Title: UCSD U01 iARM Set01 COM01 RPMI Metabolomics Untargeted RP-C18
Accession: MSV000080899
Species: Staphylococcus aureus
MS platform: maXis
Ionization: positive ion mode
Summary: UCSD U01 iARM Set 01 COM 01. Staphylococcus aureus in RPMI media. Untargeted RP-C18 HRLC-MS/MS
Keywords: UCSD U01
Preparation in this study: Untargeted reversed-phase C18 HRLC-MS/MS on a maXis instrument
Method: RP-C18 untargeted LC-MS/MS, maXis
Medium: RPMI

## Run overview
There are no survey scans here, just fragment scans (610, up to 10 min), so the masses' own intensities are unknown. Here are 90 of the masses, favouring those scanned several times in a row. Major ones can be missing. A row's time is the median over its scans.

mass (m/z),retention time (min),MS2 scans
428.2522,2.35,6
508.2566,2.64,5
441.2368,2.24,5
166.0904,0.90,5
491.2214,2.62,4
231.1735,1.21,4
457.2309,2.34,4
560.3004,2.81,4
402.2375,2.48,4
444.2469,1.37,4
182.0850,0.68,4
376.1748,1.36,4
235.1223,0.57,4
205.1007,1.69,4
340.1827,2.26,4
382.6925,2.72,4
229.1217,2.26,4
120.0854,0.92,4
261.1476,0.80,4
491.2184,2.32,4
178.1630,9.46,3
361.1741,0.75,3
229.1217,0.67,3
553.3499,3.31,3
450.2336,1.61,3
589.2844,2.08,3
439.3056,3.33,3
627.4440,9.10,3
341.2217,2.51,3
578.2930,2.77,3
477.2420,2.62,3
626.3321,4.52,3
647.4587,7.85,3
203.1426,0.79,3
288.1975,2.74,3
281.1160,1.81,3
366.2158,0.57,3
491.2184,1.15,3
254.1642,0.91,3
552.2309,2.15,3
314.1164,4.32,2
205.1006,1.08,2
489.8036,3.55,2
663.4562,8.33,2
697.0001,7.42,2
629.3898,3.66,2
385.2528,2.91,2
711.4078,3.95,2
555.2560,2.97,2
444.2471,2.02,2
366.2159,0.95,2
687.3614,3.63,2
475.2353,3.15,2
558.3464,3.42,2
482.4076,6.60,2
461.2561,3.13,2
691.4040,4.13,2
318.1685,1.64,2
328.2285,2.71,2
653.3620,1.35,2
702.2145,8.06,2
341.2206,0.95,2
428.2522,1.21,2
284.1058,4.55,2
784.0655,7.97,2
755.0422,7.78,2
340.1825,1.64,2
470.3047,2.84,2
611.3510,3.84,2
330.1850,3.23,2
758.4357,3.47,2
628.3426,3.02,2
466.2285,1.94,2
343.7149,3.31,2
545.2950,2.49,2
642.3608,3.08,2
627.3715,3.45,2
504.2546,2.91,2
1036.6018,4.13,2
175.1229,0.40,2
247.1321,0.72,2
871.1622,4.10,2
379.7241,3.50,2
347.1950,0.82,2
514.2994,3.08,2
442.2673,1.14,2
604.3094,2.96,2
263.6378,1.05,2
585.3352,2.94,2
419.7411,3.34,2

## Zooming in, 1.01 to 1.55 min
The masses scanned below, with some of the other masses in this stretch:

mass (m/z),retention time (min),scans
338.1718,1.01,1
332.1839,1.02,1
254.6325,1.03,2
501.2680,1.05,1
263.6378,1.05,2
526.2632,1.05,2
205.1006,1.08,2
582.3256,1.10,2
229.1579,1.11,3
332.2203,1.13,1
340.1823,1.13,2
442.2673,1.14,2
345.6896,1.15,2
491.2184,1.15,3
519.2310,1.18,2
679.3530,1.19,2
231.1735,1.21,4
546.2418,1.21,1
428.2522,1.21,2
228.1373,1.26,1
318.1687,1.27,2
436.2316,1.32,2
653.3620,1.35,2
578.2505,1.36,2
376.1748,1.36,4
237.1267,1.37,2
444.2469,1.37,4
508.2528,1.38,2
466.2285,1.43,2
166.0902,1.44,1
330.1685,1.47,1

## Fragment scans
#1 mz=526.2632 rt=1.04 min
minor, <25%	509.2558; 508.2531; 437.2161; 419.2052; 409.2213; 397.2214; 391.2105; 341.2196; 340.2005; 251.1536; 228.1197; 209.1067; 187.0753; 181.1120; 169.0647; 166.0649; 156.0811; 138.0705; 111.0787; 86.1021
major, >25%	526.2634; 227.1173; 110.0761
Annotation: Neutral losses: H2O to 508.2531. Tentatively CC(C)CC(NC(=O)CNC(=O)C(N)CCC(=O)O)C(=O)NC(Cc1cnc[nH]1)C(=O)NC(C)C(=O)O or a related isomer (C22H35N7O8, [M+H]+). Class: Polypeptides. A better scan would help confirm this.
Candidates for C22H35N7O8 [M+H]+, with the chance of each:
- CC(C)CC(NC(=O)CNC(=O)C(N)CCC(=O)O)C(=O)NC(Cc1cnc[nH]1)C(=O)NC(C)C(=O)O (20%)
- not listed (80%)

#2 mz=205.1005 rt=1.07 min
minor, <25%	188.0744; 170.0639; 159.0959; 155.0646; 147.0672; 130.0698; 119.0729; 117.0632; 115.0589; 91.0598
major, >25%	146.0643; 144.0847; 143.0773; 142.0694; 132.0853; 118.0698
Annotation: Neutral losses: NH3 to 188.0744, H2O + NH3 to 170.0639, CH2O2 to 159.0959. Ion C11H13N2O2+, likely [M+H]+ of C11H12N2O2; structure open. Some main peaks are unassigned, so the spectrum may be mixed.

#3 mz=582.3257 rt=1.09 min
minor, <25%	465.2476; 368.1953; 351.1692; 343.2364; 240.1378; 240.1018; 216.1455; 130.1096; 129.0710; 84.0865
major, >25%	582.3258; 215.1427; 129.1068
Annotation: Ion C26H44N7O8+, likely [M+H]+ of C26H43N7O8; structure open.

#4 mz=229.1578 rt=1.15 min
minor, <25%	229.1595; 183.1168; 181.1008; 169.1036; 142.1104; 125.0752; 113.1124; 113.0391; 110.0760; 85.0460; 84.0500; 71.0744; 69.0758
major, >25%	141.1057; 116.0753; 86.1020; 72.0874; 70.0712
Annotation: Best ion formula, uncertain: C11H21N2O3+. This spectrum alone may not be enough to confirm it. Some main peaks are unassigned, so the spectrum may be mixed.

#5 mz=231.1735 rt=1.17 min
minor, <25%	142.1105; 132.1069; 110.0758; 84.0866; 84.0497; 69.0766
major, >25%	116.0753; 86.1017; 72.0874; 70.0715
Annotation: Best ion formula, uncertain: C11H23N2O3+. This spectrum alone may not be enough to confirm it. Some main peaks are unassigned, so the spectrum may be mixed.

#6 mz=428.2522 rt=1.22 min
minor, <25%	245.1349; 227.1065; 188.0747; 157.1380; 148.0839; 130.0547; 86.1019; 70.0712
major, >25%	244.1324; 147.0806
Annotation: Best ion formula, uncertain: C19H34N5O6+.
Candidates for C19H33N5O6 [M+H]+, with the chance of each:
- CCC(C)C(NC(=O)C(C)N)C(=O)N1CCCC1C(=O)NC(CCC(N)=O)C(=O)O (in silico) (9%)
- CC(C)CC(NC(=O)C(C)N)C(=O)N1CCCC1C(=O)NC(CCC(N)=O)C(=O)O (in silico) (4%)
- not listed (87%)

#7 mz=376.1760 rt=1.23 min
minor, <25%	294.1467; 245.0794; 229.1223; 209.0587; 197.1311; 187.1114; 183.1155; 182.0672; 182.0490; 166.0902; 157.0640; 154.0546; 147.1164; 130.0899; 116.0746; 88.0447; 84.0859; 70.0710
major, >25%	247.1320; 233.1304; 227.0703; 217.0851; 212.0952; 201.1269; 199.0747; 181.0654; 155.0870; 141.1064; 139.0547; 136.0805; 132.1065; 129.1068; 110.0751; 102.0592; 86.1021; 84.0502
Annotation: Neutral losses: C5H7NO3 to 247.1320.

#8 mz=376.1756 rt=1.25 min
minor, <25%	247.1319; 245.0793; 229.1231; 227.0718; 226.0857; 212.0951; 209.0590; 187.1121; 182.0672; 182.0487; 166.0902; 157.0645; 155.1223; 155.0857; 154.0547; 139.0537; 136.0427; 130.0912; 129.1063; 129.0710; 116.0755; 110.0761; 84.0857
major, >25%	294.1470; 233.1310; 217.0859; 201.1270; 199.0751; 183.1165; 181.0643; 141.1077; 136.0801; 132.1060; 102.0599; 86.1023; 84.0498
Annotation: Neutral losses: C5H7NO3 to 247.1319. Best ion formula, uncertain: C15H26N3O8+. This spectrum alone may not be enough to confirm it.

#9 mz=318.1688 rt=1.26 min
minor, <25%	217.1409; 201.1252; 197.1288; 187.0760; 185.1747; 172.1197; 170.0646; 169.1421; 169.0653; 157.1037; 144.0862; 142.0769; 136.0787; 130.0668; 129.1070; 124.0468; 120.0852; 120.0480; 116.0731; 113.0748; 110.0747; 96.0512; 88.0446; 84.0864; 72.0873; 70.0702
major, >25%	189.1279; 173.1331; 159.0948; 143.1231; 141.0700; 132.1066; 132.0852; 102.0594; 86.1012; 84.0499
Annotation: Neutral losses: C5H7NO3 to 189.1279. Best ion formula, uncertain: C13H24N3O6+. This spectrum alone may not be enough to confirm it. Some main peaks are unassigned, so the spectrum may be mixed.

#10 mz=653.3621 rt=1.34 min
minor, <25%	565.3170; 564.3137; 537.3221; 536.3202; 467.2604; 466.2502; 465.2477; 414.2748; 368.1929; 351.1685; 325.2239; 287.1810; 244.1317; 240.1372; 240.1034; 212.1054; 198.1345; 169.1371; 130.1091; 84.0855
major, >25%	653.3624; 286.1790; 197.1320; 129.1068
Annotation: Peaks explained: 564.3137 C26H42N7O7+, 536.3202 C25H42N7O6+, 197.1320 C15H17+. Ion C29H49N8O9+, likely [M+H]+ of C29H48N8O9; structure open. Class: Polypeptides.
Candidates for C29H48N8O9 [M+H]+, with the chance of each:
- CC(NC(=O)C(NC(=O)C1CCCN1C(=O)C(CCCCN)NC(=O)C(CCC(N)=O)NC(=O)C1CCC(=O)N1)C(C)C)C(=O)O (in silico) (14%)
- not listed (86%)

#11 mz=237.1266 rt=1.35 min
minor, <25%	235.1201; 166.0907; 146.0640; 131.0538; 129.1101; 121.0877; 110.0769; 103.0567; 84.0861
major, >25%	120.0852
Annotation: Neutral losses: C3H9NO2 to 146.0640. Candidate ion formulas, none certain: C9H21N2O3S+ 0.36.

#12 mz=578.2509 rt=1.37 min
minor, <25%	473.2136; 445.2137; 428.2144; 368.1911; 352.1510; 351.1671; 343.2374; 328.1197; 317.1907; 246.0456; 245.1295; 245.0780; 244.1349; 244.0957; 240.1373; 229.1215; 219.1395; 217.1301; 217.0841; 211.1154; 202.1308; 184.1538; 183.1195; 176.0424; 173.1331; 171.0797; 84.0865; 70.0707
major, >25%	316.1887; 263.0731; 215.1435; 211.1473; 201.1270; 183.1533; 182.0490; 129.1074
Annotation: Ion C23H40N5O10S+, likely [M+H]+ of C23H39N5O10S; structure open. Class: Polypeptides.

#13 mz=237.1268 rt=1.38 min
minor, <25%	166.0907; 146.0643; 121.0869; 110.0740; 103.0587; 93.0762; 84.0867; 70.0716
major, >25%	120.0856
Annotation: Candidate ion formulas, none certain: C9H21N2O3S+ 0.43.

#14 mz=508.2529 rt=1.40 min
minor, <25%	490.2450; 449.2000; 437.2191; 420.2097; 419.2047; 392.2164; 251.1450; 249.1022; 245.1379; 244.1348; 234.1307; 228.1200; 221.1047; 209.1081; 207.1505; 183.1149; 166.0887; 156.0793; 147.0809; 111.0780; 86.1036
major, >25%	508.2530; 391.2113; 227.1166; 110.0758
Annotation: Best ion formula, uncertain: C22H34N7O7+. Another ion of the same compound would help confirm this.

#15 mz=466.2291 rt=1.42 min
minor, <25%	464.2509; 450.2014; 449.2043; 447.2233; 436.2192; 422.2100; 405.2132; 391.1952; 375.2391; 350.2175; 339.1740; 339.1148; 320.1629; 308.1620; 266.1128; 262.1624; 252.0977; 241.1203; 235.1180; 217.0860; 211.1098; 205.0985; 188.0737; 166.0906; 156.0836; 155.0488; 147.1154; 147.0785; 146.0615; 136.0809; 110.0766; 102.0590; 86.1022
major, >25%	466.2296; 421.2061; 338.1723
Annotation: Neutral losses: NH3 to 449.2043, CH2O to 436.2192, CH3NO to 421.2061, C2H5NO2 to 391.1952. Ion C19H33N5NaO7+, likely [M+Na]+ of C19H33N5O7; structure open.

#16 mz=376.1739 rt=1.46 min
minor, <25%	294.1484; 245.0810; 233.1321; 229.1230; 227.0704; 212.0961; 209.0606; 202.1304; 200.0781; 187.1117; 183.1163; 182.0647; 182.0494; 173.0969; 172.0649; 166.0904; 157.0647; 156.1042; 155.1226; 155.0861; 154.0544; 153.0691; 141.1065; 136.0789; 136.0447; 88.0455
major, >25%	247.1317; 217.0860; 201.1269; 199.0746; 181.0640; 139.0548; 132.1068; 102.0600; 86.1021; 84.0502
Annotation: Neutral losses: C5H7NO3 to 247.1317.

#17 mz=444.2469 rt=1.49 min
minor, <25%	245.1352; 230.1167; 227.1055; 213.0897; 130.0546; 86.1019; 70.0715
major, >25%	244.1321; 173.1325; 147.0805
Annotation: Comes out with scan 15, and together they fit one molecule, C19H33N5O7, as [M+Na]+ there and [M+H]+ here. The ion is then C19H34N5O7+.

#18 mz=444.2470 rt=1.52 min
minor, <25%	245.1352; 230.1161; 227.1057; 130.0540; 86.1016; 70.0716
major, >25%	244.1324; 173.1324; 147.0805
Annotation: Elutes with scan 15, and together they fit one molecule, C19H33N5O7, as [M+Na]+ there and [M+H]+ here. That would make the ion C19H34N5O7+.
Candidates for C19H33N5O7 [M+H]+, with the chance of each:
- CCC(C)C(NC(=O)C(N)CO)C(=O)N1CCCC1C(=O)NC(CCC(N)=O)C(=O)O (in silico) (10%)
- CC(C)CC(NC(=O)C(N)CO)C(=O)N1CCCC1C(=O)NC(CCC(N)=O)C(=O)O (in silico) (5%)
- not listed (85%)

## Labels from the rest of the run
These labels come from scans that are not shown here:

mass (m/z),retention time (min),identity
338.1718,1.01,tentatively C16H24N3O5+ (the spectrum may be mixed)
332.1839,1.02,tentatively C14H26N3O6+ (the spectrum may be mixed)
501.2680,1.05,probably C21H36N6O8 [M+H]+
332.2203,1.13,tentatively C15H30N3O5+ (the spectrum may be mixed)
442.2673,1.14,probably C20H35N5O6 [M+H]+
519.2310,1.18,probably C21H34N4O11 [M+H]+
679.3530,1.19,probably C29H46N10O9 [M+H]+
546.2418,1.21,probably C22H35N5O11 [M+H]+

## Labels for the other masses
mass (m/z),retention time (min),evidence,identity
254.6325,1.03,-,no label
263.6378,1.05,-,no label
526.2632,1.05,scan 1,"tentatively CC(C)CC(NC(=O)CNC(=O)C(N)CCC(=O)O)C(=O)NC(Cc1cnc[nH]1)C(=O)NC(C)C(=O)O or an isomer, C22H35N7O8 [M+H]+"
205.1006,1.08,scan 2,probably C11H12N2O2 [M+H]+ (the spectrum may be mixed)
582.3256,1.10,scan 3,probably C26H43N7O8 [M+H]+
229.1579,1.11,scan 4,tentatively C11H21N2O3+ (the spectrum may be mixed)
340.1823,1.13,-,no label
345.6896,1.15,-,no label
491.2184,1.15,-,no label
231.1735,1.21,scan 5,tentatively C11H23N2O3+ (the spectrum may be mixed)
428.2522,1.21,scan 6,tentatively C19H34N5O6+
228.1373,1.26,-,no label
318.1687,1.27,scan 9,tentatively C13H24N3O6+ (the spectrum may be mixed)
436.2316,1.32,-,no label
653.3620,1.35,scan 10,probably C29H48N8O9 [M+H]+
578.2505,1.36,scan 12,probably C23H39N5O10S [M+H]+
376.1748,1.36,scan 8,tentatively C15H26N3O8+
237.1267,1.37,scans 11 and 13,no label
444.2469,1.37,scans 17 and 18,probably C19H33N5O7 [M+H]+
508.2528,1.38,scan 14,tentatively C22H34N7O7+
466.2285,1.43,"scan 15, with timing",probably [M+Na]+ of the molecule that gives 444.2469 (C19H33N5O7)
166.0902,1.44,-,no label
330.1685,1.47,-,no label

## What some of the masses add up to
- At 1.37 min, 2 masses probably come from one molecule, C19H33N5O7: 444.2469 [M+H]+ and 466.2285 [M+Na]+.